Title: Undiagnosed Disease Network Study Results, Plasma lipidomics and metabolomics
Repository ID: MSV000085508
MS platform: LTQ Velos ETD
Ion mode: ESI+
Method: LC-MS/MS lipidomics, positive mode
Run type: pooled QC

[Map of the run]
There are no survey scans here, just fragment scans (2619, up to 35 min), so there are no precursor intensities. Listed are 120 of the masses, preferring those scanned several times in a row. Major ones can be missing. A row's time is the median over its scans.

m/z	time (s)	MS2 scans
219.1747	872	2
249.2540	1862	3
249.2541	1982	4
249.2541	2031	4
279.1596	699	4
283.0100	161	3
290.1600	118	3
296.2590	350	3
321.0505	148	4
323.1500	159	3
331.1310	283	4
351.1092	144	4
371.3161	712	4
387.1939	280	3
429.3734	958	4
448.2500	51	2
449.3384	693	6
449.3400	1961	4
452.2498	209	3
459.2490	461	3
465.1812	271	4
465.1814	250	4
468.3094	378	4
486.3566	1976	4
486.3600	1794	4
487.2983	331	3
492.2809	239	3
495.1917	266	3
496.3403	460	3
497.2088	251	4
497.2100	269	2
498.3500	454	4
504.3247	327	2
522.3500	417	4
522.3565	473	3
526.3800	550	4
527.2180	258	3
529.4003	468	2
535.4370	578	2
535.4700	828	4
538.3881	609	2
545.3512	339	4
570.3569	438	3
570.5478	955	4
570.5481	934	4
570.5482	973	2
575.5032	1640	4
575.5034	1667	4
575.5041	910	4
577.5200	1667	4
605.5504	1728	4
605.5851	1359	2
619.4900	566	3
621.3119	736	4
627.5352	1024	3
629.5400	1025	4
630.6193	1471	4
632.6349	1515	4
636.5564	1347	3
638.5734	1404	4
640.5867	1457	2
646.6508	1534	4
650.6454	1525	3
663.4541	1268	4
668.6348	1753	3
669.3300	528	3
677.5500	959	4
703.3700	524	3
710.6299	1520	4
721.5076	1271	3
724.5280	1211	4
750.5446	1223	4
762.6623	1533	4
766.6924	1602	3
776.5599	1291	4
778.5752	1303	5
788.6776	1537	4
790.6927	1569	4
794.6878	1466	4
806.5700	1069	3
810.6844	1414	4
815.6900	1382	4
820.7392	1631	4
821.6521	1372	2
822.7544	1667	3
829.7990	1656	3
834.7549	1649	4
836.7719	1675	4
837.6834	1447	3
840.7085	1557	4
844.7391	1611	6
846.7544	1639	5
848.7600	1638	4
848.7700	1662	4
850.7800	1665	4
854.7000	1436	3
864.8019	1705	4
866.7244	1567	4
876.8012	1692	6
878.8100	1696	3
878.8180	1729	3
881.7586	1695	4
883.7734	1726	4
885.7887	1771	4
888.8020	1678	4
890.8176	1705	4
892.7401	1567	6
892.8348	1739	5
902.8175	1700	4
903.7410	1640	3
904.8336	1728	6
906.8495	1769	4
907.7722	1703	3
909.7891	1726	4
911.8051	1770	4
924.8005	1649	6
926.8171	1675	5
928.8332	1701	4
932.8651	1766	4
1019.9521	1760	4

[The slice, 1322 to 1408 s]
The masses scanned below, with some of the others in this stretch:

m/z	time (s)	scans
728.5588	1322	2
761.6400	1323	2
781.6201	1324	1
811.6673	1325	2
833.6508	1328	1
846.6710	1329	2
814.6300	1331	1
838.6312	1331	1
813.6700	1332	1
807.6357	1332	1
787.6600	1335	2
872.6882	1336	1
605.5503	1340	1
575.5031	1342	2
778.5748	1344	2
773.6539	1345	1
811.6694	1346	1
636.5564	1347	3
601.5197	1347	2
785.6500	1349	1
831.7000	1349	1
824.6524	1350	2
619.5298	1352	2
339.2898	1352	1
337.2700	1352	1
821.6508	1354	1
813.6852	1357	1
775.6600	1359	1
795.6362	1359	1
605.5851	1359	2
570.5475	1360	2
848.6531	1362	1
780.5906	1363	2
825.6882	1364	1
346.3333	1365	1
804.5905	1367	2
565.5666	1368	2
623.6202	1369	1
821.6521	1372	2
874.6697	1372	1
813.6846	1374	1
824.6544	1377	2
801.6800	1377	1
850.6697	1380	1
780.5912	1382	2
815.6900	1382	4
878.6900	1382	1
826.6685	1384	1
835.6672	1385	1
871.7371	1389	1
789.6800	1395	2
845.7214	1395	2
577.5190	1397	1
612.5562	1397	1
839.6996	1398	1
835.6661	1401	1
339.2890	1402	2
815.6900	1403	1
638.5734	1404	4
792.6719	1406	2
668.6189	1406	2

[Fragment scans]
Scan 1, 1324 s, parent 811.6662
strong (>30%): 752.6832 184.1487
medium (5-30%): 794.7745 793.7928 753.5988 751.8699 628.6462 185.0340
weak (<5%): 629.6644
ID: Composition C47H92N2O6P+; not identified further. This scan alone may not settle the call. Some main peaks are unassigned, so the spectrum may be mixed.

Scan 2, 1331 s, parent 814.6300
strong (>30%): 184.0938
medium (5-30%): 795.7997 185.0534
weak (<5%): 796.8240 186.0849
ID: Composition C46H89NO8P+; not identified further. This scan alone may not settle the call.

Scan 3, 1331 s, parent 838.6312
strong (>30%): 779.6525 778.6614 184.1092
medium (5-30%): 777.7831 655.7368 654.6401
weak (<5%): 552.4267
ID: Tentatively the lipid PC 40:4 (C48H88NO8P, [M+H]+).
Peak assignments: 184.1092 C6H19NO3P+; 654.6401 C41H84NO4+

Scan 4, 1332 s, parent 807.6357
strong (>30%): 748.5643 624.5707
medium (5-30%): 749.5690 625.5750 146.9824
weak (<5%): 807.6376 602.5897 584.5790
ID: Tentatively the lipid SM 40:2;O2 (C45H89N2O6P, [M+Na]+).
Peak assignments: 146.9824 C2H5NaO4P+; 748.5643 C42H80NNaO6P+ loss of C3H9N; 807.6376 C45H89N2NaO6P+ precursor

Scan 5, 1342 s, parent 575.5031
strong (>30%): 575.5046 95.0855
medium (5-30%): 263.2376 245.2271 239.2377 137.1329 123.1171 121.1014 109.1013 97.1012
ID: Likely formula C37H68O5 ([M+H-H2O]+, ion C37H67O4+). Likely class: Glycerolipids.
Peak assignments: 95.0855 C7H11+; 97.1012 C7H13+; 109.1013 C8H13+; 121.1014 C9H13+; 123.1171 C9H15+; 137.1329 C10H17+; 239.2377 C16H31O+; 245.2271 C18H29+; 263.2376 C18H31O+; 575.5046 C37H67O4+ precursor

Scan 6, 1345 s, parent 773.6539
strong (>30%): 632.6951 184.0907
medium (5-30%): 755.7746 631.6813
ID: Ion formula probably C44H90N2O6P+. This scan alone may not settle the call. Some main peaks are unassigned, so the spectrum may be mixed.

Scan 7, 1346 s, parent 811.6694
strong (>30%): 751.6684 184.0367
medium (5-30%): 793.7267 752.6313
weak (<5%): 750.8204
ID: Likely the lipid SM 42:3;O2 (C47H91N2O6P, [M+H]+). This scan alone may not settle the call.
Peak assignments: 184.0367 C4H11NO5P+; 752.6313 C45H87NO5P+ loss of C2H5NO

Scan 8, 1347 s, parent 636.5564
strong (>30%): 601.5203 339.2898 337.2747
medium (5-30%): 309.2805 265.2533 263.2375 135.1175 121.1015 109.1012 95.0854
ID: DG 18:1_18:2, C39H70O5, [M+NH4]+; diacylglycerol by its class-specific fragments. Double-bond positions are not determined.
Peak assignments: 95.0854 C7H11+; 109.1012 C8H13+; 121.1015 C9H13+; 135.1175 C10H15+; 263.2375 C18H31O+; 265.2533 C18H33O+; 309.2805 C20H37O2+; 337.2747 C21H37O3+; 339.2898 C21H39O3+; 601.5203 C39H69O4+ loss of H2O + NH3

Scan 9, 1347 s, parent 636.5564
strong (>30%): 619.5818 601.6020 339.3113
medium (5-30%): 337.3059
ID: Ion formula probably C39H74NO5+. This scan alone may not settle the call. Some main peaks are unassigned, so the spectrum may be mixed.

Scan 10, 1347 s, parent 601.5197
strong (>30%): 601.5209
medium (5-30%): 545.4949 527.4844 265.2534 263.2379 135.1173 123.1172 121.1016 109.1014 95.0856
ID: Ion formula probably C39H69O4+.
Peak assignments: 95.0856 C7H11+; 109.1014 C8H13+; 121.1016 C9H13+; 123.1172 C9H15+; 135.1173 C10H15+; 263.2379 C18H31O+; 265.2534 C18H33O+; 527.4844 C36H63O2+ loss of C3H6O2; 545.4949 C36H65O3+ loss of C3H4O; 601.5209 C39H69O4+ precursor

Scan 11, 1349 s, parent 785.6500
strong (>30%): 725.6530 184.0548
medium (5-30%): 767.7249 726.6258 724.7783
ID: Ion formula probably C45H90N2O6P+. Some main peaks are unassigned, so the spectrum may be mixed.

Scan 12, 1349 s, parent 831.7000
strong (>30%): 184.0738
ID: Ion formula probably C47H96N2O7P+.
Peak assignments: 184.0738 C5H15NO4P+

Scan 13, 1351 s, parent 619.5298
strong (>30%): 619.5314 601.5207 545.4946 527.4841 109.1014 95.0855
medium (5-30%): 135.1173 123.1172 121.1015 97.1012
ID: Elutes with scan 8, and the two masses fit one molecule, C39H70O5, as [M+NH4]+ there and [M+H]+ here. That would make the ion C39H71O5+.
Peak assignments: 95.0855 C7H11+; 97.1012 C7H13+; 109.1014 C8H13+; 121.1015 C9H13+; 123.1172 C9H15+; 135.1173 C10H15+; 527.4841 C36H63O2+ loss of C3H8O3; 545.4946 C36H65O3+ loss of C3H6O2; 601.5207 C39H69O4+ loss of H2O; 619.5314 C39H71O5+ precursor

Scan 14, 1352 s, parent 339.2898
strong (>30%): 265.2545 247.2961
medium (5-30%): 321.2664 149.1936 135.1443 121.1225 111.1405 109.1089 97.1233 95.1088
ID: Likely formula C21H38O3 ([M+H]+, ion C21H39O3+).

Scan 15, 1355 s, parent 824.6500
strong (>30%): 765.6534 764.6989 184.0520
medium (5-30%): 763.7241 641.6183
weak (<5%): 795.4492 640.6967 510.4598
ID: Ion formula probably C48H91NO7P+. This scan alone may not settle the call.
Peak assignments: 765.6534 C47H90O5P+ loss of CHNO2

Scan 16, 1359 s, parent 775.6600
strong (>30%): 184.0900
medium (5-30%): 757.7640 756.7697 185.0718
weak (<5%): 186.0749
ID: Ion formula probably C44H90N2O6P+. The selected precursor is its M+2 isotope peak.

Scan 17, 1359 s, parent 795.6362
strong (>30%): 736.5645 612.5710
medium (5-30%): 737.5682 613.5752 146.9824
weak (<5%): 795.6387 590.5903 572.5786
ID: Likely formula C44H89N2O6P ([M+Na]+, ion C44H89N2NaO6P+).
Peak assignments: 146.9824 C2H5NaO4P+; 736.5645 C41H80NNaO6P+ loss of C3H9N; 795.6387 C44H89N2NaO6P+ precursor

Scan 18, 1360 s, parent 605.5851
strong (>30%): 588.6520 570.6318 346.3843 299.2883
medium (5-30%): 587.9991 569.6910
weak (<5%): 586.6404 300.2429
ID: Likely inorganic or metal-containing ion.

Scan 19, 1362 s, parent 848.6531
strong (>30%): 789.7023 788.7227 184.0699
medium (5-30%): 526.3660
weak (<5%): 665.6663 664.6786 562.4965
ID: Ion formula probably C50H91NO7P+.

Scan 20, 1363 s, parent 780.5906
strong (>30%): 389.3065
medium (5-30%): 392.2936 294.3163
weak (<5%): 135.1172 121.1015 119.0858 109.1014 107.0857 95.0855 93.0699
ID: Composition C45H83NO7P+; not identified further.
Peak assignments: 95.0855 C7H11+; 121.1015 C9H13+; 294.3163 C20H40N+; 389.3065 C25H41O3+

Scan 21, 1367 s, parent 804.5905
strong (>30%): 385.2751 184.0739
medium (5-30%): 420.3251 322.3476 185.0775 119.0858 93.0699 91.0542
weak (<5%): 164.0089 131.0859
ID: Composition C47H83NO7P+; not identified further. Likely class: Glycerophospholipids.
Peak assignments: 91.0542 C7H7+; 93.0699 C7H9+; 119.0858 C9H11+; 131.0859 C10H11+; 184.0739 C5H15NO4P+; 322.3476 C22H44N+; 385.2751 C25H37O3+

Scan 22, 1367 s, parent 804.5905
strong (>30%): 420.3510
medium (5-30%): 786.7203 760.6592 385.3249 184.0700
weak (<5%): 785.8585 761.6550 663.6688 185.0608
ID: Composition C47H83NO7P+; not identified further. Likely class: Glycerophospholipids. This scan alone may not settle the call.

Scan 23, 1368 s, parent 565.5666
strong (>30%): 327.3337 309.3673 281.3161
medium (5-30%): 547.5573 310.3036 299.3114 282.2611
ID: Composition C36H73N2O2+; not identified further. This scan alone may not settle the call. Some main peaks are unassigned, so the spectrum may be mixed.

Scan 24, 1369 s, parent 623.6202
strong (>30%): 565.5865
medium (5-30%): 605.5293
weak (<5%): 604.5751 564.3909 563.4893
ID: Likely inorganic or metal-containing ion. This scan alone may not settle the call.

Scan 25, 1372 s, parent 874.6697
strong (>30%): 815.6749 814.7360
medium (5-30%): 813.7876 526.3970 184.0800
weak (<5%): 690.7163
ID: Ion formula probably C52H93NO7P+. This scan alone may not settle the call. Some main peaks are unassigned, so the spectrum may be mixed.

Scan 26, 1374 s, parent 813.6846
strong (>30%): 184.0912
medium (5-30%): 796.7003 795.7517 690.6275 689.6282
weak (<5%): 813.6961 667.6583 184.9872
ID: Composition C47H94N2O6P+; not identified further. This scan alone may not settle the call. Some main peaks are unassigned, so the spectrum may be mixed.

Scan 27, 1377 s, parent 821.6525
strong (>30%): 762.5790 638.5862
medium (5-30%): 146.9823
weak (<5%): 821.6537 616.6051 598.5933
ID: Likely formula C46H91N2O6P ([M+Na]+, ion C46H91N2NaO6P+). Likely class: Sphingolipids.
Peak assignments: 146.9823 C2H5NaO4P+; 762.5790 C43H82NNaO6P+ loss of C3H9N; 821.6537 C46H91N2NaO6P+ precursor

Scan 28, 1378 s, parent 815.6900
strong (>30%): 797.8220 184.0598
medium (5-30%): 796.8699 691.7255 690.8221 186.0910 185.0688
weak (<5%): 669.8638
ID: Ion formula probably C47H94N2O6P+. The selected precursor is its M+2 isotope peak.

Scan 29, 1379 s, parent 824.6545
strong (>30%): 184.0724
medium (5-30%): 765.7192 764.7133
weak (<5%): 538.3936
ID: Lipid: PC O-40:4 (C48H90NO7P, [M+H]+).

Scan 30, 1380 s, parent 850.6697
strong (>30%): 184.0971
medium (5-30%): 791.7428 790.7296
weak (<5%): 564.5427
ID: Tentatively the lipid PC 42:3 (C50H94NO8P, [M+H-H2O]+).
Peak assignments: 184.0971 C9H14NO3+

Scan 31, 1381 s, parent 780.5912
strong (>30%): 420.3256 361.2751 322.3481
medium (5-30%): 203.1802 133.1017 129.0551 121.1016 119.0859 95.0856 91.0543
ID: Composition C45H83NO7P+; not identified further. Likely class: Glycerophospholipids.
Peak assignments: 91.0543 C7H7+; 95.0856 C7H11+; 119.0859 C9H11+; 121.1016 C9H13+; 129.0551 C6H9O3+; 133.1017 C10H13+; 203.1802 C15H23+; 322.3481 C22H44N+; 361.2751 C23H37O3+

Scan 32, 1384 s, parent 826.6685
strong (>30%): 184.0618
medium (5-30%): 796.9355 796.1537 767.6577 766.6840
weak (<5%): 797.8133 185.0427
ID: Likely the lipid PC O-40:3 (C48H92NO7P, [M+H]+). This scan alone may not settle the call.
Peak assignments: 184.0618 C8H10NO4+

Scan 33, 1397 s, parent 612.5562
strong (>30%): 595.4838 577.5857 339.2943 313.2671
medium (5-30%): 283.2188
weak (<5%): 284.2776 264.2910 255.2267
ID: Composition C37H74NO5+; not identified further. Some main peaks are unassigned, so the spectrum may be mixed.

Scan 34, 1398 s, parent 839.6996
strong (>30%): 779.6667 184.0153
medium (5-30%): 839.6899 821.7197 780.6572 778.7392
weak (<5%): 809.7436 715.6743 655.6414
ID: Likely the lipid SM 44:3;O2 (C49H95N2O6P, [M+H]+). This scan alone may not settle the call.
Peak assignments: 184.0153 C7H7NO3P+; 779.6667 C48H92O5P+ loss of CH4N2O

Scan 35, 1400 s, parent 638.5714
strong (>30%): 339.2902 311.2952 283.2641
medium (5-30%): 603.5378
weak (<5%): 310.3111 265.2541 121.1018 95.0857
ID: [M+NH4]+ of DG 18:1_18:1, C39H72O5 (rule-based lipid annotation).
Peak assignments: 283.2641 C18H35O2+; 311.2952 C20H39O2+; 339.2902 C21H39O3+; 603.5378 C39H71O4+ loss of H2O + NH3

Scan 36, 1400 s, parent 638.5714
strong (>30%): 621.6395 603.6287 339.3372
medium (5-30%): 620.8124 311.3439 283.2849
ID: Ion formula probably C39H76NO5+. This scan alone may not settle the call. Some main peaks are unassigned, so the spectrum may be mixed.

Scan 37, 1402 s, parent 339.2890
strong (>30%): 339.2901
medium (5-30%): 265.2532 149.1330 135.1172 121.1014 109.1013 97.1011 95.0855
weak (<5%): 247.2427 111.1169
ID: Composition C21H39O3+; not identified further.
Peak assignments: 95.0855 C7H11+; 97.1011 C7H13+; 109.1013 C8H13+; 111.1169 C8H15+; 121.1014 C9H13+; 135.1172 C10H15+; 149.1330 C11H17+; 247.2427 C18H31+ loss of C3H8O3; 265.2532 C18H33O+ loss of C3H6O2; 339.2901 C21H39O3+ precursor

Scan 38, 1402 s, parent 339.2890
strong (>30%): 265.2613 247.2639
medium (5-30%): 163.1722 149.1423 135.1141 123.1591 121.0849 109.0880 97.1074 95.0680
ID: Composition C21H39O3+; not identified further. This scan alone may not settle the call. Some main peaks are unassigned, so the spectrum may be mixed.

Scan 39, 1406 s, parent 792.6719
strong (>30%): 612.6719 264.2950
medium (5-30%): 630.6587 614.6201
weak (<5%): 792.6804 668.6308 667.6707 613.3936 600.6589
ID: Composition C48H90NO7+; not identified further. This scan alone may not settle the call.

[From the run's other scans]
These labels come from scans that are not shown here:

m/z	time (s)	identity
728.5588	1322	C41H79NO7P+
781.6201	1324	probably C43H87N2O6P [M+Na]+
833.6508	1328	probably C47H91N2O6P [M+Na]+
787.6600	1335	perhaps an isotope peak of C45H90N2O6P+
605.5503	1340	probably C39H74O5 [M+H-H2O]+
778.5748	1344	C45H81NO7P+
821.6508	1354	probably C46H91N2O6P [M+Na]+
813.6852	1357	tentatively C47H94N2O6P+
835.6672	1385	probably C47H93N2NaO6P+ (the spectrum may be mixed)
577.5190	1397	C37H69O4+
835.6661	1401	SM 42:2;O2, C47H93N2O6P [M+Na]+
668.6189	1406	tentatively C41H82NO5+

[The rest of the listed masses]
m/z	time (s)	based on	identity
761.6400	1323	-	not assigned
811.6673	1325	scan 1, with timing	probably [M+H]+ of the molecule that gives 833.6508 (C47H91N2O6P)
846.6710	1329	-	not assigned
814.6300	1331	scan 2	probably C46H89NO8P+
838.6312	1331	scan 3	tentatively PC 40:4, C48H88NO8P [M+H]+
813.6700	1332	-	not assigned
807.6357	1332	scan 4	tentatively SM 40:2;O2, C45H89N2O6P [M+Na]+
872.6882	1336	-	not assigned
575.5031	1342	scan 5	probably C37H68O5 [M+H-H2O]+
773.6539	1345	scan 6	tentatively C44H90N2O6P+ (the spectrum may be mixed)
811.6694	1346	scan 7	likely SM 42:3;O2, C47H91N2O6P [M+H]+
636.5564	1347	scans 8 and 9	DG 18:1_18:2, C39H70O5 [M+NH4]+
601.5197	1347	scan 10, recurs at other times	tentatively C39H69O4+ (perhaps background, or a peak's tail)
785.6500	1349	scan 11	tentatively C45H90N2O6P+ (the spectrum may be mixed)
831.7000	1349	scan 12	tentatively C47H96N2O7P+
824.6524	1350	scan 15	tentatively C48H91NO7P+
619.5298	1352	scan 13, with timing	probably [M+H]+ of the molecule that gives 636.5564 (DG 18:1_18:2)
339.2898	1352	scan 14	probably C21H38O3 [M+H]+
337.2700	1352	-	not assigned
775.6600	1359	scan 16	perhaps an isotope peak of C44H90N2O6P+
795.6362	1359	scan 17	probably C44H89N2O6P [M+Na]+
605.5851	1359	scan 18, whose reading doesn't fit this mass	not assigned
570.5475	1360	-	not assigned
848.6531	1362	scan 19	tentatively C50H91NO7P+
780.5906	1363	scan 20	C45H83NO7P+
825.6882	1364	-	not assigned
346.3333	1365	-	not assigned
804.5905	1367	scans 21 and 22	C47H83NO7P+
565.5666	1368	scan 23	probably C36H73N2O2+ (the spectrum may be mixed)
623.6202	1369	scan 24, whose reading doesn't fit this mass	not assigned
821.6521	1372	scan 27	probably C46H91N2O6P [M+Na]+
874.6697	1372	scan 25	tentatively C52H93NO7P+ (the spectrum may be mixed)
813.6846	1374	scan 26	probably C47H94N2O6P+ (the spectrum may be mixed)
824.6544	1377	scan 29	PC O-40:4, C48H90NO7P [M+H]+
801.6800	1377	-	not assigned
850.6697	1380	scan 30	tentatively PC 42:3, C50H94NO8P [M+H-H2O]+
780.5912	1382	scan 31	C45H83NO7P+
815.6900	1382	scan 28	perhaps an isotope peak of C47H94N2O6P+
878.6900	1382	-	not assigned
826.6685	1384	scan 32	likely PC O-40:3, C48H92NO7P [M+H]+
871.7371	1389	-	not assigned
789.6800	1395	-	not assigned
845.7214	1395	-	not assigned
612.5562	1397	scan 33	probably C37H74NO5+ (the spectrum may be mixed)
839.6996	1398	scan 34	likely SM 44:3;O2, C49H95N2O6P [M+H]+
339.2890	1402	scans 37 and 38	C21H39O3+
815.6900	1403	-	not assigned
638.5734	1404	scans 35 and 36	DG 18:1_18:1, C39H72O5 [M+NH4]+
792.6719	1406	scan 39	probably C48H90NO7+

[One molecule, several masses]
- At 1328 s, 2 masses probably come from one molecule, C47H91N2O6P: 833.6508 [M+Na]+ and 811.6673 [M+H]+.
- At 1347 s, 2 masses probably come from one molecule, DG 18:1_18:2 (C39H70O5): 636.5564 [M+NH4]+ and 619.5298 [M+H]+.